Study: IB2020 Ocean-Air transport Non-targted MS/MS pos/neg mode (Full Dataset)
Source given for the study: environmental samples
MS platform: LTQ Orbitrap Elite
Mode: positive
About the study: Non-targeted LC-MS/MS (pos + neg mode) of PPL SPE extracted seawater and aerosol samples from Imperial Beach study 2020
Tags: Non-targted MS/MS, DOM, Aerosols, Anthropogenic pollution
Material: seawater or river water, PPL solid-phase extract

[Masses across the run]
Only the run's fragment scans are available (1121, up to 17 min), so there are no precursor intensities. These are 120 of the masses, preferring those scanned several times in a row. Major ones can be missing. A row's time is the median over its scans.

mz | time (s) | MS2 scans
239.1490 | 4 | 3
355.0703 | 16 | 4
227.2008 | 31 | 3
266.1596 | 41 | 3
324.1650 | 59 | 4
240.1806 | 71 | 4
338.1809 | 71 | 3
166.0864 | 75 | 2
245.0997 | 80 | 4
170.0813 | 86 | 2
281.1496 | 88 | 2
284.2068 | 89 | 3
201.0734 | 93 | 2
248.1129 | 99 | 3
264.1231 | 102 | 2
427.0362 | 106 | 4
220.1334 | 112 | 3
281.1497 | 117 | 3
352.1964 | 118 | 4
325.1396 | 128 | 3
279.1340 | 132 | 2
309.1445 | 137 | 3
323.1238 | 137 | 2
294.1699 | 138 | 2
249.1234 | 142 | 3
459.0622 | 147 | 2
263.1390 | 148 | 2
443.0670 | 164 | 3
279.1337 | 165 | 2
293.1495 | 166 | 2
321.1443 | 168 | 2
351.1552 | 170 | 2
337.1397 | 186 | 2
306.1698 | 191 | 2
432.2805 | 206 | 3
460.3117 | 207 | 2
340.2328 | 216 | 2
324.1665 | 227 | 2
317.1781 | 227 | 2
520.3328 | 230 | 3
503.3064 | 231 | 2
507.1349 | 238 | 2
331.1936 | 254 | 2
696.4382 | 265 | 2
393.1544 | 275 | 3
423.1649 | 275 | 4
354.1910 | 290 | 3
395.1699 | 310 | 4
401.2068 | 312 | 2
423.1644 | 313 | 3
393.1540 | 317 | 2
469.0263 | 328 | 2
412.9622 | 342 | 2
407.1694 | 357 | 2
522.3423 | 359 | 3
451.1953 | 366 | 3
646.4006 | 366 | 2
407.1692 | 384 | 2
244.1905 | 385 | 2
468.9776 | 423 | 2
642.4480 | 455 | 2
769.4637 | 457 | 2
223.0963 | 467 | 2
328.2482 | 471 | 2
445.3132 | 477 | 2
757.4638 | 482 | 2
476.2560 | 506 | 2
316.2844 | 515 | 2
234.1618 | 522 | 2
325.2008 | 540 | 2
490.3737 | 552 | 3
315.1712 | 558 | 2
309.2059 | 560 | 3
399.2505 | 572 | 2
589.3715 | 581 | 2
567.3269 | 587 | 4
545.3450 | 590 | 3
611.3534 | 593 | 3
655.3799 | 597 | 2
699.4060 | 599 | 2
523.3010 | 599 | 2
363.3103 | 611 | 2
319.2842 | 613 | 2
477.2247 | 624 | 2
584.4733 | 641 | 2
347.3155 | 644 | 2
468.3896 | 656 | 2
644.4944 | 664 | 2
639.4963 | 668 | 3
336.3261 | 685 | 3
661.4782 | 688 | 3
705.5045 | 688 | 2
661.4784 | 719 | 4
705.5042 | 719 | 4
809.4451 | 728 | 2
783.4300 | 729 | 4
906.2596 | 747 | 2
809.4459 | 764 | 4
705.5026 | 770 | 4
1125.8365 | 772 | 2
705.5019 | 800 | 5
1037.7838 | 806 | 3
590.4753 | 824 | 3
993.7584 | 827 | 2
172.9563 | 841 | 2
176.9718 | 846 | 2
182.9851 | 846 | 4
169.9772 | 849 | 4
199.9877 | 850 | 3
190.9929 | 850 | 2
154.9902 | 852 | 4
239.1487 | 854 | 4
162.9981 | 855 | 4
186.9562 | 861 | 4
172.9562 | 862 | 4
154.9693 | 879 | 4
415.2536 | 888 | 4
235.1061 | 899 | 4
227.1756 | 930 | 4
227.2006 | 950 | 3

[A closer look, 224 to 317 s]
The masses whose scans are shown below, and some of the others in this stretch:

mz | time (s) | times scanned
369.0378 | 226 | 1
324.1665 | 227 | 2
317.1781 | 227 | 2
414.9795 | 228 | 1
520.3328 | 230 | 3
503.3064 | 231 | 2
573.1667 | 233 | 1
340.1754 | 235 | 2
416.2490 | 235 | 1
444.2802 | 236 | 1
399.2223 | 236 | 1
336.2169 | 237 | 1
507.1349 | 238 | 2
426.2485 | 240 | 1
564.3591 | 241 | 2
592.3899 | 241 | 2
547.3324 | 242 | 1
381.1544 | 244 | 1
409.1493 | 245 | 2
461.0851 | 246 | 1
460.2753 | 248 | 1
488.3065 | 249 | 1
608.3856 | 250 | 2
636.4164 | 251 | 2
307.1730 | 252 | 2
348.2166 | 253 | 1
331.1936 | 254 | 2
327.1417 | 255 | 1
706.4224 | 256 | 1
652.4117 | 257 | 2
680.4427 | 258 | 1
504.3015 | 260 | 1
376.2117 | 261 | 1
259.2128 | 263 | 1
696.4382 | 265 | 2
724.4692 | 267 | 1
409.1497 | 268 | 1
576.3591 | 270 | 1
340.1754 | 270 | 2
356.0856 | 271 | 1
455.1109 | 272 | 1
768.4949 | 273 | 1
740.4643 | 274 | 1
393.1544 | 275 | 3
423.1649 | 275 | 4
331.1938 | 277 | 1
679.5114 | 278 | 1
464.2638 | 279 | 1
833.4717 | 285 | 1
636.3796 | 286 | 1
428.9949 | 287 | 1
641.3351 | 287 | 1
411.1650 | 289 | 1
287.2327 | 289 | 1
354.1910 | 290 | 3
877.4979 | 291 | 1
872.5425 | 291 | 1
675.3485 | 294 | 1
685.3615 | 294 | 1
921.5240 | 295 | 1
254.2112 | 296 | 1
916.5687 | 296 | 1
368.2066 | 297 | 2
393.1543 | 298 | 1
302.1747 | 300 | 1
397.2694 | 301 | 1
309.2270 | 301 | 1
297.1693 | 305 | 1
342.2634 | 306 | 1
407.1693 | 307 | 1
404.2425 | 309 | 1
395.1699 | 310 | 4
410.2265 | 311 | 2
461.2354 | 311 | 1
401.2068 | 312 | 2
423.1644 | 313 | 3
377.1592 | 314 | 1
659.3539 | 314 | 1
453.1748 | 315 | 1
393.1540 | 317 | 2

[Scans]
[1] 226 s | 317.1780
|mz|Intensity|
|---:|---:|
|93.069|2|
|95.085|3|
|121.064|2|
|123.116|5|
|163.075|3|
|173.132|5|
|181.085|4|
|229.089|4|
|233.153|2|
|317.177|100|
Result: Ion formula probably C16H29O4S+. Another ion of the same compound would help confirm this.
Assigned peaks:
- 93.069: C7H9+
- 95.085: C7H11+
- 121.064: C8H9O+
- 123.116: C9H15+
- 163.075: C10H11O2+
- 173.132: C13H17+
- 181.085: C10H13O3+
- 229.089: C11H17O3S+
- 233.153: C15H21O2+
- 317.177: C16H29O4S+ (precursor)

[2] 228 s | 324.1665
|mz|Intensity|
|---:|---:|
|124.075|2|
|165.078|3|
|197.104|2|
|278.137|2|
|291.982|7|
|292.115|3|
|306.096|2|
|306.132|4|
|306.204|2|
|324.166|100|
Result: Fragments with one fitting formula: 124.075 C7H10NO+.

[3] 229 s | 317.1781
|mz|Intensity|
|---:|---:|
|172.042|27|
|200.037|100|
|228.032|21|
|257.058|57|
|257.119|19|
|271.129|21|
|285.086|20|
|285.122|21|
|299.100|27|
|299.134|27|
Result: Reads as calcium adduct ion (CaC16H27N3O+).

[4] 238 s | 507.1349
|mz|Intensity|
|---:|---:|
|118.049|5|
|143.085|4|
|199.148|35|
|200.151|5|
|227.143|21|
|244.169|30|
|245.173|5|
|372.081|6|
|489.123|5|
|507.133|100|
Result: Mass differences fit H2O to 489.123. Fragments with one fitting formula: 143.085 C11H11+, 118.049 C4H8NO3+.

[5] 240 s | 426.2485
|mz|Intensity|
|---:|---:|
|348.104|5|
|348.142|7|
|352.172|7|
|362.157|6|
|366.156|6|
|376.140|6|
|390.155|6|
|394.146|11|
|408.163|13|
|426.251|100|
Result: Unassigned.

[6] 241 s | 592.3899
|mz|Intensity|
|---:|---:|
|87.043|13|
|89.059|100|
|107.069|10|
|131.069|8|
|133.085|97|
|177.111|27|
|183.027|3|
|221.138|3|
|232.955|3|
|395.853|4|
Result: Ion C26H58NO13+, likely [M+NH4]+ of C26H54O13; structure open.
Assigned peaks:
- 87.043: C4H7O2+
- 89.059: C4H9O2+
- 107.069: C4H11O3+
- 131.069: C6H11O3+
- 133.085: C6H13O3+
- 177.111: C8H17O4+
Candidates for C26H54O13 [M+NH4]+, with the chance of each:
- CCOCCOCCOCCOCCOCCOCCOCCOCCOCCOCCOCCOCCO (0.43)
- OCCOCCOCCOCCOCCOCCCCOCCOCCOCCOCCOCCOCCO (0.05)
- something else (0.52)

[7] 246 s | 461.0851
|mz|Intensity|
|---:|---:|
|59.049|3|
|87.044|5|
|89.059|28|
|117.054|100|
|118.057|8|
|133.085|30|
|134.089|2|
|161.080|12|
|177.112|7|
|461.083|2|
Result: Formula candidates: C25H17O9+ 0.24. Fragments with one fitting formula: 161.080 C7H13O4+, 133.085 C6H13O3+, 117.054 C5H9O3+, 89.059 C4H9O2+. Possible markers: 133.085 (polyethylene glycol unit), 89.059 (polyethylene glycol unit).

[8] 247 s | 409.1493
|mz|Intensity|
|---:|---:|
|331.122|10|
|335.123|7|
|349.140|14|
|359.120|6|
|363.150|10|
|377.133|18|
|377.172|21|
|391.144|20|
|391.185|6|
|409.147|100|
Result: Ion formula probably C20H25O9+.

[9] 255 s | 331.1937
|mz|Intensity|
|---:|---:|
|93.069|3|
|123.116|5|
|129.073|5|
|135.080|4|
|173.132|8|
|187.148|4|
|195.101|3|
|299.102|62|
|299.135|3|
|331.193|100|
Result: Fragments with one fitting formula: 173.132 C13H17+, 123.116 C9H15+.

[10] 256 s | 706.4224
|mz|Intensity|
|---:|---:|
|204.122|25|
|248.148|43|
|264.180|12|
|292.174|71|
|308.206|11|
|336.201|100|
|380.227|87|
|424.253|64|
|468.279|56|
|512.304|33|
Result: Formula candidates: C31H64NO16+ 0.42.

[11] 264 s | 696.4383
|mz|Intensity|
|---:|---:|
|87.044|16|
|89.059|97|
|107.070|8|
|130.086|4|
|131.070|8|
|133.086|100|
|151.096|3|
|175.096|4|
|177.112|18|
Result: Likely HO-PEG15-OH, OCCOCCOCCOCCOCCOCCOCCOCCOCCOCCOCCOCCOCCOCCOCCO (C30H62O16, [M+NH4]+). Class: Organooxygen compounds.
Assigned peaks:
- 87.044: C4H7O2+
- 89.059: C4H9O2+ (piece *CCOCCO)
- 107.070: C4H11O3+ (piece *OCCOCCO)
- 131.070: C6H11O3+
- 133.086: C6H13O3+ (piece *CCOCCOCCO)
- 177.112: C8H17O4+ (piece *CCOCCOCCOCCO)
Candidates for C30H62O16 [M+NH4]+, with the chance of each:
- HO-PEG15-OH, OCCOCCOCCOCCOCCOCCOCCOCCOCCOCCOCCOCCOCCOCCOCCO (0.89)
- something else (0.11)

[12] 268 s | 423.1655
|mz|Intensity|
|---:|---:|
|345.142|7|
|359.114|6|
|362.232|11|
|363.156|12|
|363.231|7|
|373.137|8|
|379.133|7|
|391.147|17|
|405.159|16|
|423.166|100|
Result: Not annotated.

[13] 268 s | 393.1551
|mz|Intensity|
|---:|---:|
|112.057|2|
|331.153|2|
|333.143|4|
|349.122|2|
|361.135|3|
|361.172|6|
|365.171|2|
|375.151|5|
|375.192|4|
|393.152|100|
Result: Composition C20H25O8+; not identified further. A better scan would help confirm this.

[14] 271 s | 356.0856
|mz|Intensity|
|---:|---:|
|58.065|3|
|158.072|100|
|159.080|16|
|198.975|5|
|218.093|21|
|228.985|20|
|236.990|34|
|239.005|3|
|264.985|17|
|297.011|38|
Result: Formula candidates: C16H23BrNO3+ 0.16. Mass differences fit C3H9N to 297.011.

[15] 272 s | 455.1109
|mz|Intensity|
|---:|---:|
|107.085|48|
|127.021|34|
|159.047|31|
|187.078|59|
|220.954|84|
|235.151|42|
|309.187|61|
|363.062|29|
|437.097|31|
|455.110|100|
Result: Fragments with one fitting formula: 107.085 C8H11+.

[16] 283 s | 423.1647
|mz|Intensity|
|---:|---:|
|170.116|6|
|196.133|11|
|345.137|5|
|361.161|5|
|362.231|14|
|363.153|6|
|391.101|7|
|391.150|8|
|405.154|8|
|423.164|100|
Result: Ion formula probably C21H27O9+. A better scan would help confirm this.

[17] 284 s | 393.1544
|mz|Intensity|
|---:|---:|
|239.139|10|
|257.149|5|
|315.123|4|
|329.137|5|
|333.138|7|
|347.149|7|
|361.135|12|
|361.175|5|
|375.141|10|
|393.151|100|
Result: Composition C20H25O8+; not identified further. A better scan would help confirm this.

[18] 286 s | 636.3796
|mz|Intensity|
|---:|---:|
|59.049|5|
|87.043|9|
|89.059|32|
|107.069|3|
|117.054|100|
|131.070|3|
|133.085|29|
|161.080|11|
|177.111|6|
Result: Likely COC(=O)COCCOCCOCCOCCOCCOCCOCCOCCOCCOCCOCCOCCO (C27H54O15, [M+NH4]+).
Assigned peaks:
- 59.049: C3H7O+
- 87.043: C4H7O2+
- 89.059: C4H9O2+ (piece *CCOCCO)
- 117.054: C5H9O3+
- 133.085: C6H13O3+ (piece *CCOCCOCCO)
- 161.080: C7H13O4+
- 177.111: C8H17O4+ (piece *CCOCCOCCOCCO)
Candidates for C27H54O15 [M+NH4]+, with the chance of each:
- COC(=O)COCCOCCOCCOCCOCCOCCOCCOCCOCCOCCOCCOCCO (0.74)
- O=C(O)CCOCCOCCOCCOCCOCCOCCOCCOCCOCCOCCOCCOCCO (0.06)
- something else (0.20)

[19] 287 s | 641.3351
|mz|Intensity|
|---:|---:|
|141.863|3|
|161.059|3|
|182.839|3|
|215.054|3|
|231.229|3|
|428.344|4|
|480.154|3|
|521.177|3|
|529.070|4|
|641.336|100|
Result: Elutes with scan 18, and the two masses fit one molecule, C27H54O15, as [M+NH4]+ there and [M+Na]+ here. So this ion is probably C27H54NaO15+.

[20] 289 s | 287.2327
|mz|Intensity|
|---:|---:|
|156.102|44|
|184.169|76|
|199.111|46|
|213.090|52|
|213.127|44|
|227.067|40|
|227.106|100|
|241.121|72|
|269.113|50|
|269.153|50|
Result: Ion formula probably C15H31N2O3+. A better scan would help confirm this.

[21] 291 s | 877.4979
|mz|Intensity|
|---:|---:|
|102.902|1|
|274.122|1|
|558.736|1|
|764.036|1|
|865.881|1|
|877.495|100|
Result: Ion formula probably C38H78NaO20+. Another ion of the same compound would help confirm this.

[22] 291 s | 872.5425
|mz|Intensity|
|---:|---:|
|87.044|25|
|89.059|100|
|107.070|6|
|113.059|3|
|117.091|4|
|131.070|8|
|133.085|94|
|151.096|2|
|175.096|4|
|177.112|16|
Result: Likely OCCOCCOCCOCCOCCOCCOCCOCCOCCOCCOCCOCCOCCOCCOCCOCCOCCOCCOCCO (C38H78O20, [M+NH4]+). Class: Organooxygen compounds.
Assigned peaks:
- 87.044: C4H7O2+
- 89.059: C4H9O2+ (piece *CCOCCO)
- 107.070: C4H11O3+ (piece *OCCOCCO)
- 131.070: C6H11O3+
- 133.085: C6H13O3+ (piece *CCOCCOCCO)
- 177.112: C8H17O4+ (piece *CCOCCOCCOCCO)
Candidates for C38H78O20 [M+NH4]+, with the chance of each:
- OCCOCCOCCOCCOCCOCCOCCOCCOCCOCCOCCOCCOCCOCCOCCOCCOCCOCCOCCO (0.73)
- something else (0.27)

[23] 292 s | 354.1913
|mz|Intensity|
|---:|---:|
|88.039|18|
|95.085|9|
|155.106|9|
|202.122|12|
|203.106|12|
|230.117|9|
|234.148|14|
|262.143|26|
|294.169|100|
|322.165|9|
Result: Formula candidates: C18H28NO6+ 0.63. Under C18H28NO6+: fragment formulas: 294.169 C16H24NO4+, 262.143 C15H20NO3+, 234.148 C14H20NO2+, 203.106 C13H15O2+, 202.122 C13H16NO+, 155.106 C9H15O2+, 95.085 C7H11+. Mass differences fit C2H4O2 to 294.169.

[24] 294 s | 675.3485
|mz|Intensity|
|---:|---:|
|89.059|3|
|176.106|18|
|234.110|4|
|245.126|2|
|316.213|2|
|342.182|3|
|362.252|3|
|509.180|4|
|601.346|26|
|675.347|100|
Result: Mass differences fit C2H2O3 to 601.346. Fragments with one fitting formula: 89.059 C4H9O2+.

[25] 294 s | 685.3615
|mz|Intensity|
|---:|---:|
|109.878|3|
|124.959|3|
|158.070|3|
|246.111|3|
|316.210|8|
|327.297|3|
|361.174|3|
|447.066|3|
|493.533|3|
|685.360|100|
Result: Ion formula probably C29H58NaO16+. Another ion of the same compound would help confirm this.

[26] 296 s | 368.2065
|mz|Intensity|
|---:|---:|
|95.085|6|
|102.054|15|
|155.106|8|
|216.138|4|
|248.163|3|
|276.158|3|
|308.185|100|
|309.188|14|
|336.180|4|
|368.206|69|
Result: Ion C19H30NO6+, likely [M+H]+ of C19H29NO6; structure open.
Assigned peaks:
- 95.085: C7H11+
- 102.054: C4H8NO2+
- 155.106: C9H15O2+
- 308.185: C17H26NO4+
- 368.206: C19H30NO6+ (precursor)

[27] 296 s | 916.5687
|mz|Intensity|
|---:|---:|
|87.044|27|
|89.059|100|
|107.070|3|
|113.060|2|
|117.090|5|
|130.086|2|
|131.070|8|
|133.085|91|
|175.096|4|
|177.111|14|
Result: Likely OCCOCCOCCOCCOCCOCCOCCOCCOCCOCCOCCOCCOCCOCCOCCOCCOCCOCCOCCOCCO (C40H82O21, [M+NH4]+). Class: Organooxygen compounds.
Assigned peaks:
- 87.044: C4H7O2+
- 89.059: C4H9O2+ (piece *CCOCCO)
- 117.090: C6H13O2+
- 131.070: C6H11O3+
- 133.085: C6H13O3+ (piece *CCOCCOCCO)
- 175.096: C8H15O4+
- 177.111: C8H17O4+ (piece *CCOCCOCCOCCO)
Candidates for C40H82O21 [M+NH4]+, with the chance of each:
- OCCOCCOCCOCCOCCOCCOCCOCCOCCOCCOCCOCCOCCOCCOCCOCCOCCOCCOCCOCCO (0.77)
- something else (0.23)

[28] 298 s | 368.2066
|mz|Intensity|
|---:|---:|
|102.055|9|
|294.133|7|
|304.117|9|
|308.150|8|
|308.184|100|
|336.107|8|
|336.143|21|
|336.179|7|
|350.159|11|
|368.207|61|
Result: Ion C19H30NO6+, likely [M+H]+ of C19H29NO6; structure open.
Assigned peaks:
- 102.055: C4H8NO2+
- 294.133: C15H20NO5+
- 308.184: C17H26NO4+
- 336.179: C18H26NO5+
- 368.207: C19H30NO6+ (precursor)

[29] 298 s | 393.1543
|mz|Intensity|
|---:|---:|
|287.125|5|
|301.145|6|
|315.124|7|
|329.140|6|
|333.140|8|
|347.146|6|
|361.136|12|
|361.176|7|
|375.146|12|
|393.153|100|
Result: Composition C20H25O8+; not identified further. A better scan would help confirm this.

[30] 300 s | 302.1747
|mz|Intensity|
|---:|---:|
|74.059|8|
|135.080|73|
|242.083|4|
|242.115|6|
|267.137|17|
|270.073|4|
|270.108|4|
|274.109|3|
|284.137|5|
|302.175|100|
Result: Likely 4-[2-[4-(3-amino-2-hydroxypropoxy)phenyl]propan-2-yl]phenol, CC(C)(c1ccc(O)cc1)c1ccc(OCC(O)CN)cc1 (C18H23NO3, [M+H]+). Class: Benzene and substituted derivatives.
Assigned peaks:
- 74.059: C3H8NO+
- 135.080: C9H11O+ (piece *C(C)(C)c1ccc(O)cc1)
- 267.137: C18H19O2+
- 302.175: C18H24NO3+ (precursor)
Candidates for C18H23NO3 [M+H]+, with the chance of each:
- 4-[2-[4-(3-amino-2-hydroxypropoxy)phenyl]propan-2-yl]phenol, CC(C)(c1ccc(O)cc1)c1ccc(OCC(O)CN)cc1 (0.72)
- something else (0.28)

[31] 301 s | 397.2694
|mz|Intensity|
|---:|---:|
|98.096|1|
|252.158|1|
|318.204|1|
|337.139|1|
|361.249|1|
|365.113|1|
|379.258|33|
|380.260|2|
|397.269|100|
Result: Composition C21H37N2O5+; not identified further.
Assigned peaks:
- 379.258: C21H35N2O4+
- 397.269: C21H37N2O5+ (precursor)

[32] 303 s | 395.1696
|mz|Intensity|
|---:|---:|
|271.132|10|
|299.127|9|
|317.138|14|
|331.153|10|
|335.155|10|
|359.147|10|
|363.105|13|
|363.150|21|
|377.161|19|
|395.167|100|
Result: Composition C20H27O8+; not identified further. A better scan would help confirm this.

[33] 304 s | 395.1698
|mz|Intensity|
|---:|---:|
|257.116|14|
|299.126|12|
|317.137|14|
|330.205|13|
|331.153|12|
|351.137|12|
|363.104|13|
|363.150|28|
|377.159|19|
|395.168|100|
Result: Ion formula probably C20H27O8+.

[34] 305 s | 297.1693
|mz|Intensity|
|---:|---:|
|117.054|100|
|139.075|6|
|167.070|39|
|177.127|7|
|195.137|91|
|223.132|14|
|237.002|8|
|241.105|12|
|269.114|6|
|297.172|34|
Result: Ion formula probably C16H25O5+.
Assigned peaks:
- 117.054: C5H9O3+
- 139.075: C8H11O2+
- 167.070: C9H11O3+
- 177.127: C12H17O+
- 195.137: C12H19O2+
- 223.132: C13H19O3+
- 297.172: C16H25O5+ (precursor)

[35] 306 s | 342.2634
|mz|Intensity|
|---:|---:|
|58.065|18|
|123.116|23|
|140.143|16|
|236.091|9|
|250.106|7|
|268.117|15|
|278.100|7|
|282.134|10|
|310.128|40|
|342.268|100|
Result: Fragments with one fitting formula: 140.143 C9H18N+, 123.116 C9H15+, 58.065 C3H8N+.

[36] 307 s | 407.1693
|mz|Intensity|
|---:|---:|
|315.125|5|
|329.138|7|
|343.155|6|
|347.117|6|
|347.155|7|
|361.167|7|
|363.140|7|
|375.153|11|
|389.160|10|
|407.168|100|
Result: Ion formula probably C21H27O8+. A better scan would help confirm this.

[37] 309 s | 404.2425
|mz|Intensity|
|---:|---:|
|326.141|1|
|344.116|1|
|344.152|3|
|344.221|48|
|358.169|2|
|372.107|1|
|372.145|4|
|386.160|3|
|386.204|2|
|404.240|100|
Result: Composition C23H34NO5+; not identified further. A better scan would help confirm this.
Assigned peaks:
- 344.221: C21H30NO3+
- 404.240: C23H34NO5+ (precursor)

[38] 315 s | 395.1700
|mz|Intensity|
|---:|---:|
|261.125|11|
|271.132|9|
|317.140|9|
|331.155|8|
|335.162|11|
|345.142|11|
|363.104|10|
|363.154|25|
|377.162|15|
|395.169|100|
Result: Composition C20H27O8+; not identified further. A better scan would help confirm this.

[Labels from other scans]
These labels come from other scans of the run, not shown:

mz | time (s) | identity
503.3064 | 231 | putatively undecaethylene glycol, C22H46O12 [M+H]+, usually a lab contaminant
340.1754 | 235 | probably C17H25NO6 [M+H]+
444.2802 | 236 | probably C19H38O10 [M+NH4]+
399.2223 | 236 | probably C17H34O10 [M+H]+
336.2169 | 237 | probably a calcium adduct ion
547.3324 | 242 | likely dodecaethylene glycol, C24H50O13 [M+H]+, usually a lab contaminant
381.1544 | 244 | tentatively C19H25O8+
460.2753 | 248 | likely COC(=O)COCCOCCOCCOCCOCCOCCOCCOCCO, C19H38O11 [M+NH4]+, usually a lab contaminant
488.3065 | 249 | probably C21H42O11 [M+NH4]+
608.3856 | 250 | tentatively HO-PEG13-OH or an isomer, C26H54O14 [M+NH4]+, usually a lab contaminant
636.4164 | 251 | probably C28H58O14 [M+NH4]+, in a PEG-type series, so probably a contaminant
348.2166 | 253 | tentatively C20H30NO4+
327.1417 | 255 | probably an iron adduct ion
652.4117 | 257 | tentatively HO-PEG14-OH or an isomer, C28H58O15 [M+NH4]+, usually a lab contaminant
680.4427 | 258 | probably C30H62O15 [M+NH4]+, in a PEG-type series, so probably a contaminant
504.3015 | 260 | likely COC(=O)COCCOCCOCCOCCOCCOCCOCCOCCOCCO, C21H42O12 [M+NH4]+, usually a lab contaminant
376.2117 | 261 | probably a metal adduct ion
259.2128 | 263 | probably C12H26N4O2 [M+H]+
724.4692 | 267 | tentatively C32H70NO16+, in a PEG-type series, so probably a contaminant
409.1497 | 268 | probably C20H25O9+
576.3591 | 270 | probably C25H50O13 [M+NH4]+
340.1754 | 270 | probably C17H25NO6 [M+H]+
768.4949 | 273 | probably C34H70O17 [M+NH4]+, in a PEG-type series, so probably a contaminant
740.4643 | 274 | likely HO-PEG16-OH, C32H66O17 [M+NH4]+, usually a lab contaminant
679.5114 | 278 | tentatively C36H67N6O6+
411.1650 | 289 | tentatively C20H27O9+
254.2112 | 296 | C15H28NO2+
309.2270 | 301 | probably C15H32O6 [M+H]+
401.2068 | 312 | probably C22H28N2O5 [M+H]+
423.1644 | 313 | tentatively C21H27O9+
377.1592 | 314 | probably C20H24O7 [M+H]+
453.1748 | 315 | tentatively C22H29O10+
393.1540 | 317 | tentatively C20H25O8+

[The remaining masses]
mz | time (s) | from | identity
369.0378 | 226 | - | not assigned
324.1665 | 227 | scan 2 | not assigned
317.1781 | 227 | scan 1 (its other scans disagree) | tentatively C16H29O4S+
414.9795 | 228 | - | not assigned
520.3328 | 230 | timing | probably [M+NH4]+ of the molecule that gives 503.3064 (putatively undecaethylene glycol), usually a lab contaminant
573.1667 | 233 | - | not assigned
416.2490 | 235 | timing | probably [M+NH4]+ of the molecule that gives 399.2223 (C17H34O10)
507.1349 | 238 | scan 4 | not assigned
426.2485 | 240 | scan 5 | not assigned
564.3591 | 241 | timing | probably [M+NH4]+ of the molecule that gives 547.3324 (likely dodecaethylene glycol), usually a lab contaminant
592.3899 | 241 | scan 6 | probably C26H54O13 [M+NH4]+, in a PEG-type series, so probably a contaminant
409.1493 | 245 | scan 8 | tentatively C20H25O9+
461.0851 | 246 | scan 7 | not assigned
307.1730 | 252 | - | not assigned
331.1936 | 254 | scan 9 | not assigned
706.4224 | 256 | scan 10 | not assigned
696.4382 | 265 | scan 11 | likely HO-PEG15-OH, C30H62O16 [M+NH4]+, usually a lab contaminant
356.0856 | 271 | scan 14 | not assigned
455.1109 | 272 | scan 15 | not assigned
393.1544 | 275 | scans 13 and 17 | probably C20H25O8+
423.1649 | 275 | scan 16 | tentatively C21H27O9+
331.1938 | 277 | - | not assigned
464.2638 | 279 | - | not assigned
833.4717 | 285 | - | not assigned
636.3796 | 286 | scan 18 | likely COC(=O)COCCOCCOCCOCCOCCOCCOCCOCCOCCOCCOCCOCCO, C27H54O15 [M+NH4]+, usually a lab contaminant
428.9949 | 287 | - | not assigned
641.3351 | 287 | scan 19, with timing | probably [M+Na]+ of the molecule that gives 636.3796 (C27H54O15), usually a lab contaminant
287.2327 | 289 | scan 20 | tentatively C15H31N2O3+
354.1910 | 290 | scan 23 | not assigned
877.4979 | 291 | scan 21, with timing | probably [M+Na]+ of the molecule that gives 872.5425 (C38H78O20), usually a lab contaminant
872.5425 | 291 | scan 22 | likely OCCOCCOCCOCCOCCOCCOCCOCCOCCOCCOCCOCCOCCOCCOCCOCCOCCOCCOCCO, C38H78O20 [M+NH4]+, usually a lab contaminant
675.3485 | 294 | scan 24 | not assigned
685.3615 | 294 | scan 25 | tentatively C29H58NaO16+
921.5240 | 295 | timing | probably [M+Na]+ of the molecule that gives 916.5687 (C40H82O21), usually a lab contaminant
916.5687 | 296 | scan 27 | likely OCCOCCOCCOCCOCCOCCOCCOCCOCCOCCOCCOCCOCCOCCOCCOCCOCCOCCOCCOCCO, C40H82O21 [M+NH4]+, usually a lab contaminant
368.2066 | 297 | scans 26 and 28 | probably C19H29NO6 [M+H]+
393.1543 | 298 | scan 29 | probably C20H25O8+
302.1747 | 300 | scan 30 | likely 4-[2-[4-(3-amino-2-hydroxypropoxy)phenyl]propan-2-yl]phenol, C18H23NO3 [M+H]+, usually a lab contaminant
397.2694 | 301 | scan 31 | C21H37N2O5+
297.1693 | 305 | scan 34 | tentatively C16H25O5+
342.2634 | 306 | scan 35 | not assigned
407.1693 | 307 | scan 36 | tentatively C21H27O8+
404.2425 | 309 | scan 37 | probably C23H34NO5+
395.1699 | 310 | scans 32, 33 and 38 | probably C20H27O8+
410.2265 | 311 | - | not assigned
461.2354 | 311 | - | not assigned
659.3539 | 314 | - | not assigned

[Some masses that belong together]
- At 231 s, 2 masses probably come from one molecule, putatively undecaethylene glycol (C22H46O12), usually a lab contaminant: 503.3064 [M+H]+ and 520.3328 [M+NH4]+.
- At 236 s, 2 masses probably come from one molecule, C17H34O10: 399.2223 [M+H]+ and 416.2490 [M+NH4]+.
- At 242 s, 2 masses probably come from one molecule, likely dodecaethylene glycol (C24H50O13), usually a lab contaminant: 547.3324 [M+H]+ and 564.3591 [M+NH4]+.
- At 286 s, 2 masses probably come from one molecule, likely COC(=O)COCCOCCOCCOCCOCCOCCOCCOCCOCCOCCOCCOCCO (C27H54O15), usually a lab contaminant: 636.3796 [M+NH4]+ and 641.3351 [M+Na]+.
- At 291 s, 2 masses probably come from one molecule, likely OCCOCCOCCOCCOCCOCCOCCOCCOCCOCCOCCOCCOCCOCCOCCOCCOCCOCCOCCO (C38H78O20), usually a lab contaminant: 872.5425 [M+NH4]+ and 877.4979 [M+Na]+.
- At 296 s, 2 masses probably come from one molecule, likely OCCOCCOCCOCCOCCOCCOCCOCCOCCOCCOCCOCCOCCOCCOCCOCCOCCOCCOCCOCCO (C40H82O21), usually a lab contaminant: 916.5687 [M+NH4]+ and 921.5240 [M+Na]+.